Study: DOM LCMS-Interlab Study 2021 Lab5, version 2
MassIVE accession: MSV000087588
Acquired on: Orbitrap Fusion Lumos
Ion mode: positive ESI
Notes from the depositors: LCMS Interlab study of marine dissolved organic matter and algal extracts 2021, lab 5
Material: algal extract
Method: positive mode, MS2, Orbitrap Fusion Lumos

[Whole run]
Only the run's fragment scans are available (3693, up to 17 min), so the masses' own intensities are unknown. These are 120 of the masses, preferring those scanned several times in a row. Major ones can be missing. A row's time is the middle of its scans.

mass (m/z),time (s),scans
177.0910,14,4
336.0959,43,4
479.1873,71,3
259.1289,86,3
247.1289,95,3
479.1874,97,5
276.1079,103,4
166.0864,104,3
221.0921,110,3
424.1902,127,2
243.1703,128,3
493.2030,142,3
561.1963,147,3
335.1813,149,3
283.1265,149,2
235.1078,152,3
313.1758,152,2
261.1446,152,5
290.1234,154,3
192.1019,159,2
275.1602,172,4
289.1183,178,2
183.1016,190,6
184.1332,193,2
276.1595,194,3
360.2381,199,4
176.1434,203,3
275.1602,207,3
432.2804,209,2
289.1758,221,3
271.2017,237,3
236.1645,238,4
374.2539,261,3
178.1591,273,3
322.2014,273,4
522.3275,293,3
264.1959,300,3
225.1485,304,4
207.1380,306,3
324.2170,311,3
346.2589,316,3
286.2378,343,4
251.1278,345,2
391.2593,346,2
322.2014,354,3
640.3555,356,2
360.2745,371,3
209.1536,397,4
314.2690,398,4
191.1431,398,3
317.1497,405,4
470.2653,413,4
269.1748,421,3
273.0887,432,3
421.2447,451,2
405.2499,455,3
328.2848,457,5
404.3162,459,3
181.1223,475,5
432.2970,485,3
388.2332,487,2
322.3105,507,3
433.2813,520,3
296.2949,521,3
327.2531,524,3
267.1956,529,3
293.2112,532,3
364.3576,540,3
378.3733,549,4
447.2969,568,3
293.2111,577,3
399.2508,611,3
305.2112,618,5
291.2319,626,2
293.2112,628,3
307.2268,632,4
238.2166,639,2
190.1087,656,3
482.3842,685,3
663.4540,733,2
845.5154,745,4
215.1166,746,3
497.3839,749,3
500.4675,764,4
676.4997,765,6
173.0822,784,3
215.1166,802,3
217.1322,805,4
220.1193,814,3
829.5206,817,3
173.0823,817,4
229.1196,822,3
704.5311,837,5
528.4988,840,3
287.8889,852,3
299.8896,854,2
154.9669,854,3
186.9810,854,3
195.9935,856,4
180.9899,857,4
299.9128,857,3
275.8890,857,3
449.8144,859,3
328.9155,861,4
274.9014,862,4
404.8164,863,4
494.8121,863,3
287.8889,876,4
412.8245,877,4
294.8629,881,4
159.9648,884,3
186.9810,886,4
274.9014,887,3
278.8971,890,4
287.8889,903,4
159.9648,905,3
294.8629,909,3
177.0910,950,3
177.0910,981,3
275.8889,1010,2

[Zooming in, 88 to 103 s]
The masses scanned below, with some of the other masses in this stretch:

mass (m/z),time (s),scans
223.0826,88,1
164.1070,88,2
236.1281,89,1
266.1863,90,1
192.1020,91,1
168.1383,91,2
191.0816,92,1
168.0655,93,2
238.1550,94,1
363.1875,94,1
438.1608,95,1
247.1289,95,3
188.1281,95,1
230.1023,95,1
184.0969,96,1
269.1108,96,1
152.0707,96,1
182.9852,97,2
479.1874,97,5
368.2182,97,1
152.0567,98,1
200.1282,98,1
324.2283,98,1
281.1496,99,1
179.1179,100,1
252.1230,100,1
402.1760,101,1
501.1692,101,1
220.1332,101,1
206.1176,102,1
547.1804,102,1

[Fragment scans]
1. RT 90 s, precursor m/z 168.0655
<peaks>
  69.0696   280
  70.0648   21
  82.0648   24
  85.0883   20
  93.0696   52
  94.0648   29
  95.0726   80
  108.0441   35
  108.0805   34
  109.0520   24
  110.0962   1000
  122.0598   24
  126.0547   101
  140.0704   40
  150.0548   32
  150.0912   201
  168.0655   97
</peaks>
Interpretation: Best ion formula, uncertain: C8H10NO3+.

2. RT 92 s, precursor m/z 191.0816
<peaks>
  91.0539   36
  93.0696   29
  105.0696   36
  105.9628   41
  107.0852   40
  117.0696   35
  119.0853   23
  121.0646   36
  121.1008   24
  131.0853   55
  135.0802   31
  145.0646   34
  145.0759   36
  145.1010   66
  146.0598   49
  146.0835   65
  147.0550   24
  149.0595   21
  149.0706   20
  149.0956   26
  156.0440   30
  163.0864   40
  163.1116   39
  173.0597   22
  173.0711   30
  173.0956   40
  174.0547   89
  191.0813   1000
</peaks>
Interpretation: C10H11N2O2+; most likely C10H10N2O2 as [M+H]+. No structure assigned. (p = 0.82).
Assigned peaks:
- 91.0539: C7H7+
- 93.0696: C7H9+
- 105.0696: C8H9+
- 107.0852: C8H11+
- 117.0696: C9H9+
- 119.0853: C9H11+
- 121.0646: C8H9O+
- 135.0802: C9H11O+
- 145.0759: C9H9N2+
- 146.0598: C9H8NO+
- 146.0835: C9H10N2+•
- 147.0550: C8H7N2O+
- 149.0595: C9H9O2+
- 149.0706: C8H9N2O+
- 156.0440: C10H6NO+
- 163.0864: C9H11N2O+
- 173.0711: C10H9N2O+
- 174.0547: C10H8NO2+
- 191.0813: C10H11N2O2+ (precursor)

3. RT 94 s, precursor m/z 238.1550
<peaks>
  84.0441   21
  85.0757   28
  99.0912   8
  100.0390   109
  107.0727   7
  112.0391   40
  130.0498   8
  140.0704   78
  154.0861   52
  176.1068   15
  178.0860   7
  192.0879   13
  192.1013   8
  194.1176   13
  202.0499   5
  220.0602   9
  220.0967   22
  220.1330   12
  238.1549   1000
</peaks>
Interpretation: Best ion formula, uncertain: C12H20N3O2+. (p = 0.58).
Assigned peaks:
- 84.0441: C4H6NO+
- 85.0757: C4H9N2+
- 99.0912: C5H11N2+
- 100.0390: C4H6NO2+
- 112.0391: C5H6NO2+
- 140.0704: C7H10NO2+
- 154.0861: C8H12NO2+
- 176.1068: C11H14NO+
- 178.0860: C10H12NO2+
- 192.1013: C11H14NO2+
- 194.1176: C11H16NO2+
- 238.1549: C12H20N3O2+ (precursor)

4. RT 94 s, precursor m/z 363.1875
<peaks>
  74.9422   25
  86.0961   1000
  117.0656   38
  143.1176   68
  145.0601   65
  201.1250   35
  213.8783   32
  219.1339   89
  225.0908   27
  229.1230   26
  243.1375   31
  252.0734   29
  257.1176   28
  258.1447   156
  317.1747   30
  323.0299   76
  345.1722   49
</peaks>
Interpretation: Best ion formula, uncertain: C14H27N4O7+. (p = 0.63).
Assigned peaks:
- 86.0961: C5H12N+
- 143.1176: C7H15N2O+
- 145.0601: C5H9N2O3+
- 219.1339: C9H19N2O4+
- 258.1447: C11H20N3O4+

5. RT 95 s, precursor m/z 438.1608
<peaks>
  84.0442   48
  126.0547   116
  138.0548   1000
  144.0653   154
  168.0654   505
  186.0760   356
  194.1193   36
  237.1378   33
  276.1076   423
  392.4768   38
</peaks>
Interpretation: Ion formula C17H28NO12+; adduct and structure open. (p = 1.00). Likely class: Organooxygen compounds.
Assigned peaks:
- 84.0442: C4H6NO+
- 126.0547: C6H8NO2+
- 138.0548: C7H8NO2+
- 144.0653: C6H10NO3+
- 168.0654: C8H10NO3+
- 186.0760: C8H12NO4+
- 276.1076: C11H18NO7+

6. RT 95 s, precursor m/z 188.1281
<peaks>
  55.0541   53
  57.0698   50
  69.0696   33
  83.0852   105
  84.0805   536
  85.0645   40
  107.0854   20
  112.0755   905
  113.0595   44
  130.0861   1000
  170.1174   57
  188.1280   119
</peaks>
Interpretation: [M+H]+ of C9H17NO3; best candidate, uncertain: CC(=O)CC(C)NCCCC(=O)O. (p = 0.56). Likely class: Carboxylic acids and derivatives.
Ranked candidates for C9H17NO3 [M+H]+:
- 56% CC(=O)CC(C)NCCCC(=O)O
- 13% CC(=O)CC(C)NC(C)(C)C(=O)O
- 31% something else
Assigned peaks:
- 55.0541: C4H7+
- 57.0698: C4H9+
- 83.0852: C6H11+
- 84.0805: C5H10N+
- 112.0755: C6H10NO+
- 113.0595: C6H9O2+
- 130.0861: C6H12NO2+
- 170.1174: C9H16NO2+
- 188.1280: C9H18NO3+ (precursor)

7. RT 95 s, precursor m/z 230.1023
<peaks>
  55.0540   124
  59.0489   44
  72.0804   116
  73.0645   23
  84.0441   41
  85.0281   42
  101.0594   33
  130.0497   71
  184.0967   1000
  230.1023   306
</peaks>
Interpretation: C10H16NO5+; most likely C10H15NO5 as [M+H]+. No structure assigned. (p = 0.82). Likely class: Carboxylic acids and derivatives.
Ranked candidates for C10H15NO5 [M+H]+:
- 16% CC(C)C(C(=O)O)N1C(=O)CCC1C(=O)O (in silico)
- 5% CC(C)C(C(=O)O)N1CC(C(=O)O)CC1=O
- 79% something else
Assigned peaks:
- 55.0540: C4H7+
- 59.0489: C3H7O+
- 72.0804: C4H10N+
- 84.0441: C4H6NO+
- 85.0281: C4H5O2+
- 130.0497: C5H8NO3+
- 184.0967: C9H14NO3+
- 230.1023: C10H16NO5+ (precursor)

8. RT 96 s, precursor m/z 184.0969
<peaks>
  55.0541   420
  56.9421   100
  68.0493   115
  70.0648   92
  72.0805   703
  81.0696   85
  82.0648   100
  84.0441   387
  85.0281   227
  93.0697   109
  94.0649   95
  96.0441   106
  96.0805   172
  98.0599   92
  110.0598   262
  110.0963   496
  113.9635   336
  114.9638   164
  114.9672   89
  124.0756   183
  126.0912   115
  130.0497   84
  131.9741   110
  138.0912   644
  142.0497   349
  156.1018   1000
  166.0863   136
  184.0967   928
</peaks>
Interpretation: Ion formula C9H14NO3+; adduct and structure open. (p = 1.00). Likely class: Carboxylic acids and derivatives. May be an in-source fragment.
Assigned peaks:
- 55.0541: C4H7+
- 68.0493: C4H6N+
- 70.0648: C4H8N+
- 72.0805: C4H10N+
- 81.0696: C6H9+
- 82.0648: C5H8N+
- 84.0441: C4H6NO+
- 85.0281: C4H5O2+
- 93.0697: C7H9+
- 94.0649: C6H8N+
- 96.0441: C5H6NO+
- 96.0805: C6H10N+
- 98.0599: C5H8NO+
- 110.0598: C6H8NO+
- 110.0963: C7H12N+
- 124.0756: C7H10NO+
- 126.0912: C7H12NO+
- 130.0497: C5H8NO3+
- 138.0912: C8H12NO+
- 142.0497: C6H8NO3+
- 156.1018: C8H14NO2+
- 166.0863: C9H12NO2+
- 184.0967: C9H14NO3+ (precursor)

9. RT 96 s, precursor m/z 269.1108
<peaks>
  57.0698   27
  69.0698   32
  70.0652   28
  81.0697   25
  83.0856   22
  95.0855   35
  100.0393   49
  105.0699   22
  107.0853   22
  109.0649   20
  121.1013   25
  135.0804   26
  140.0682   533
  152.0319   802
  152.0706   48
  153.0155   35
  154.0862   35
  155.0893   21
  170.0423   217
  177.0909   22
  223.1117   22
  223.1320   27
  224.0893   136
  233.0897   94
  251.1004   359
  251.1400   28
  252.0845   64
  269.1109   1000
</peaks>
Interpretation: C10H18N2NaO5+; most likely C10H18N2O5 as [M+Na]+. No structure assigned. (p = 0.95). Likely class: Carboxylic acids and derivatives.
Ranked candidates for C10H18N2O5 [M+Na]+:
- 9% gamma-glutamylvaline, CC(C)C(NC(=O)CCC(N)C(=O)O)C(=O)O
- 7% CC(C)C(N)C(=O)OC(=O)CCC(N)C(=O)O
- 84% something else
Assigned peaks:
- 69.0698: C5H9+
- 95.0855: C7H11+
- 100.0393: C4H6NO2+
- 140.0682: C5H11NNaO2+
- 152.0319: C5H7NNaO3+
- 152.0706: C8H10NO2+
- 153.0155: C5H6NaO4+
- 154.0862: C8H12NO2+
- 170.0423: C5H9NNaO4+
- 224.0893: C9H15NNaO4+
- 251.1004: C10H16N2NaO4+
- 252.0845: C10H15NNaO5+
- 269.1109: C10H18N2NaO5+ (precursor)

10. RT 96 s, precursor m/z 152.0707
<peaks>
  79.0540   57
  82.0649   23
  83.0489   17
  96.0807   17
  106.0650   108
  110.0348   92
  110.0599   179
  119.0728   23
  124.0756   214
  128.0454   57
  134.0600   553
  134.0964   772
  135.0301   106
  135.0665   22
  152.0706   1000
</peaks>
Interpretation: C8H10NO2+; most likely C8H9NO2 as [M+H]+. No structure assigned. (p = 0.94).
Assigned peaks:
- 79.0540: C6H7+
- 106.0650: C7H8N+
- 110.0599: C6H8NO+
- 124.0756: C7H10NO+
- 134.0600: C8H8NO+
- 152.0706: C8H10NO2+ (precursor)

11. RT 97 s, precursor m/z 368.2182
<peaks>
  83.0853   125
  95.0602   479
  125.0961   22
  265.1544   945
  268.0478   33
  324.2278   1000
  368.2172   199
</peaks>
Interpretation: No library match. Tentative formulas, best first: C18H30N3O5+, score 0.90. If right, neutral C18H29N3O5, [M+H]+. Under C18H30N3O5+: fragments: 324.2278 C17H30N3O3+, 265.1544 C14H21N2O3+, 95.0602 C5H7N2+, 83.0853 C6H11+. Losses from the precursor: CO2 to 324.2278.

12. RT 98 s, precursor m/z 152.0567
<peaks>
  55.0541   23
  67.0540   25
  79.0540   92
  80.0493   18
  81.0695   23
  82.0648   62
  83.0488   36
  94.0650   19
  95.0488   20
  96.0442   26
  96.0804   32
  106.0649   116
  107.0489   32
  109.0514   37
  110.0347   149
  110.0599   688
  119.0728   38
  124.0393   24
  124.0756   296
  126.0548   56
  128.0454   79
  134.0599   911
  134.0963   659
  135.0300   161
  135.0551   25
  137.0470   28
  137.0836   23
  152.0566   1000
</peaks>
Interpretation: Ion formula C5H6N5O+; adduct and structure open.

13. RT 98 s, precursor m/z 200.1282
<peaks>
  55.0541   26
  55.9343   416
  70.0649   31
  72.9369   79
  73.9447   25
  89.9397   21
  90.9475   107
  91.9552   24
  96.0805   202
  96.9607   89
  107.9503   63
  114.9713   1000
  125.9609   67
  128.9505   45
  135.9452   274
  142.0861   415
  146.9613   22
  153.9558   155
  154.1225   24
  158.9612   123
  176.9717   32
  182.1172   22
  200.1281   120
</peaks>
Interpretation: Best ion formula, uncertain: C10H18NO3+. The call may need more than this one scan. Some main peaks are unassigned, so the spectrum may be mixed.

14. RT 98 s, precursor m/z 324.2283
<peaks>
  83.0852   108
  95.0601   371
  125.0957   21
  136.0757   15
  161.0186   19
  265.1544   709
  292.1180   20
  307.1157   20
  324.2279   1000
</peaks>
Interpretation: Precursor ion composition C17H30N3O3+; no structure assigned.
Assigned peaks:
- 83.0852: C6H11+
- 95.0601: C5H7N2+
- 265.1544: C14H21N2O3+
- 324.2279: C17H30N3O3+ (precursor)

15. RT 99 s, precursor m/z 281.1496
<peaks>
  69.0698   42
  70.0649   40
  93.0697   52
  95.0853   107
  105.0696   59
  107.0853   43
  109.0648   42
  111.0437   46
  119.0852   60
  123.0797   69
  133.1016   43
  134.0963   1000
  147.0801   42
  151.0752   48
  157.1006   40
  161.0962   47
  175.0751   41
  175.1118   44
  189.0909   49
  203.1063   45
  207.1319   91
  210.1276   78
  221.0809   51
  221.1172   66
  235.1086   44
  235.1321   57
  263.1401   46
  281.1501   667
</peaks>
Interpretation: Best ion formula, uncertain: C14H21N2O4+. (p = 0.58).
Assigned peaks:
- 69.0698: C5H9+
- 70.0649: C4H8N+
- 93.0697: C7H9+
- 95.0853: C7H11+
- 105.0696: C8H9+
- 107.0853: C8H11+
- 109.0648: C7H9O+
- 111.0437: C6H7O2+
- 119.0852: C9H11+
- 123.0797: C8H11O+
- 133.1016: C10H13+
- 134.0963: C9H12N+
- 147.0801: C10H11O+
- 151.0752: C9H11O2+
- 157.1006: C12H13+
- 161.0962: C11H13O+
- 175.0751: C11H11O2+
- 175.1118: C12H15O+
- 189.0909: C12H13O2+
- 203.1063: C13H15O2+
- 221.0809: C12H13O4+
- 221.1172: C13H17O3+
- 281.1501: C14H21N2O4+ (precursor)

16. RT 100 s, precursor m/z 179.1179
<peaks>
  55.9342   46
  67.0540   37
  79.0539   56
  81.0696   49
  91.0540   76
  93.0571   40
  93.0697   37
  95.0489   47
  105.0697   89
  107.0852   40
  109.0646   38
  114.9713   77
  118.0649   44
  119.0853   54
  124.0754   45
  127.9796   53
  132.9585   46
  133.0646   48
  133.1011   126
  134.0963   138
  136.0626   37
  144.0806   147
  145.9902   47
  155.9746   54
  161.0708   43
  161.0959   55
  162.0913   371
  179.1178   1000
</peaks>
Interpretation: Ion formula C10H15N2O+; adduct and structure open. (p = 0.99).
Assigned peaks:
- 67.0540: C5H7+
- 79.0539: C6H7+
- 81.0696: C6H9+
- 91.0540: C7H7+
- 93.0571: C6H7N+•
- 93.0697: C7H9+
- 95.0489: C6H7O+
- 105.0697: C8H9+
- 107.0852: C8H11+
- 109.0646: C7H9O+
- 118.0649: C8H8N+
- 119.0853: C9H11+
- 124.0754: C7H10NO+
- 133.0646: C9H9O+
- 134.0963: C9H12N+
- 144.0806: C10H10N+
- 162.0913: C10H12NO+
- 179.1178: C10H15N2O+ (precursor)

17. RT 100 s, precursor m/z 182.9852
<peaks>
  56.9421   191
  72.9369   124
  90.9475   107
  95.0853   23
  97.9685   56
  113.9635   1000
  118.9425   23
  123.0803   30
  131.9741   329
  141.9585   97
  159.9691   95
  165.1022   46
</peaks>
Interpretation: Likely inorganic or metal-containing ion. (p = 0.80)

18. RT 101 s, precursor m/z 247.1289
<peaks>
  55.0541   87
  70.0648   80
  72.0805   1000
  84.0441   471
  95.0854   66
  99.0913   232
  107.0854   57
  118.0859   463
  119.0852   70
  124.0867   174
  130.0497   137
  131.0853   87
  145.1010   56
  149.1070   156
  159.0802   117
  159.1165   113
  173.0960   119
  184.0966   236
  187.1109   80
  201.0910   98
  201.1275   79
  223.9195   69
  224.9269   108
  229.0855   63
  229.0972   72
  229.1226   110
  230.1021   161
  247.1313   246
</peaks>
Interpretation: Comes out with scan 7, and together they fit one molecule, C10H15NO5, as [M+H]+ there and [M+NH4]+ here. So this ion is probably C10H19N2O5+.
Ranked candidates for C10H18N2O5 [M+H]+:
- 29% gamma-glutamylvaline, CC(C)C(NC(=O)CCC(N)C(=O)O)C(=O)O
- 25% 2-amino-5-[[(1S)-1-carboxybutyl]amino]-5-oxopentanoic acid, CCCC(NC(=O)CCC(N)C(=O)O)C(=O)O
- 46% something else
Assigned peaks:
- 55.0541: C4H7+
- 70.0648: C4H8N+
- 72.0805: C4H10N+
- 84.0441: C4H6NO+
- 95.0854: C7H11+
- 99.0913: C5H11N2+
- 107.0854: C8H11+
- 118.0859: C5H12NO2+
- 119.0852: C9H11+
- 130.0497: C5H8NO3+
- 149.1070: C9H13N2+
- 184.0966: C9H14NO3+
- 230.1021: C10H16NO5+

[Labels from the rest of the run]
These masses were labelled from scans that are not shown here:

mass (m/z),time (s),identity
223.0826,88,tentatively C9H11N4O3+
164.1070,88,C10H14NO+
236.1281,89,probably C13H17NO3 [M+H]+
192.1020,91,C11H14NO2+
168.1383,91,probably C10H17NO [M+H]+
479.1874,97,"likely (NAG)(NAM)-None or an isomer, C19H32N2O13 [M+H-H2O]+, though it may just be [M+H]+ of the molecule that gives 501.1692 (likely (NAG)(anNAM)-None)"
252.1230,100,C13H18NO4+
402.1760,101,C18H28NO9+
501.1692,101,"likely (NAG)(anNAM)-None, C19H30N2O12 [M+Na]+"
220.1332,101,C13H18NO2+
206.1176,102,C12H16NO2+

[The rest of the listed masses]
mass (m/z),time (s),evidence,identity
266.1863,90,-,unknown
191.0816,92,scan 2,probably C10H10N2O2 [M+H]+
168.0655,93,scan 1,tentatively C8H10NO3+
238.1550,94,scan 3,tentatively C12H20N3O2+
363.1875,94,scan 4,tentatively C14H27N4O7+
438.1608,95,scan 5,C17H28NO12+
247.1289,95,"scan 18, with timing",probably [M+NH4]+ of the molecule that gives 230.1023 (C10H15NO5)
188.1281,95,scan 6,"tentatively CC(=O)CC(C)NCCCC(=O)O, C9H17NO3 [M+H]+"
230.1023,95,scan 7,probably C10H15NO5 [M+H]+
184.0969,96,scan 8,C9H14NO3+
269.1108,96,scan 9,probably C10H18N2O5 [M+Na]+
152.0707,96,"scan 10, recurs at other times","probably C8H9NO2 [M+H]+ (perhaps background, or a peak's tail)"
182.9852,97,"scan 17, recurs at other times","probably an inorganic or metal-containing ion (perhaps background, or a peak's tail)"
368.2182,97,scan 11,unknown
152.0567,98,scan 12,probably C5H6N5O+
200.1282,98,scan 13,tentatively C10H18NO3+ (the spectrum may be mixed)
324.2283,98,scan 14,C17H30N3O3+
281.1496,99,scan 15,tentatively C14H21N2O4+
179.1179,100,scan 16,C10H15N2O+
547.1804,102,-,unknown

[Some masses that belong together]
- At 95 s, 2 masses probably come from one molecule, C10H15NO5: 230.1023 [M+H]+ and 247.1289 [M+NH4]+.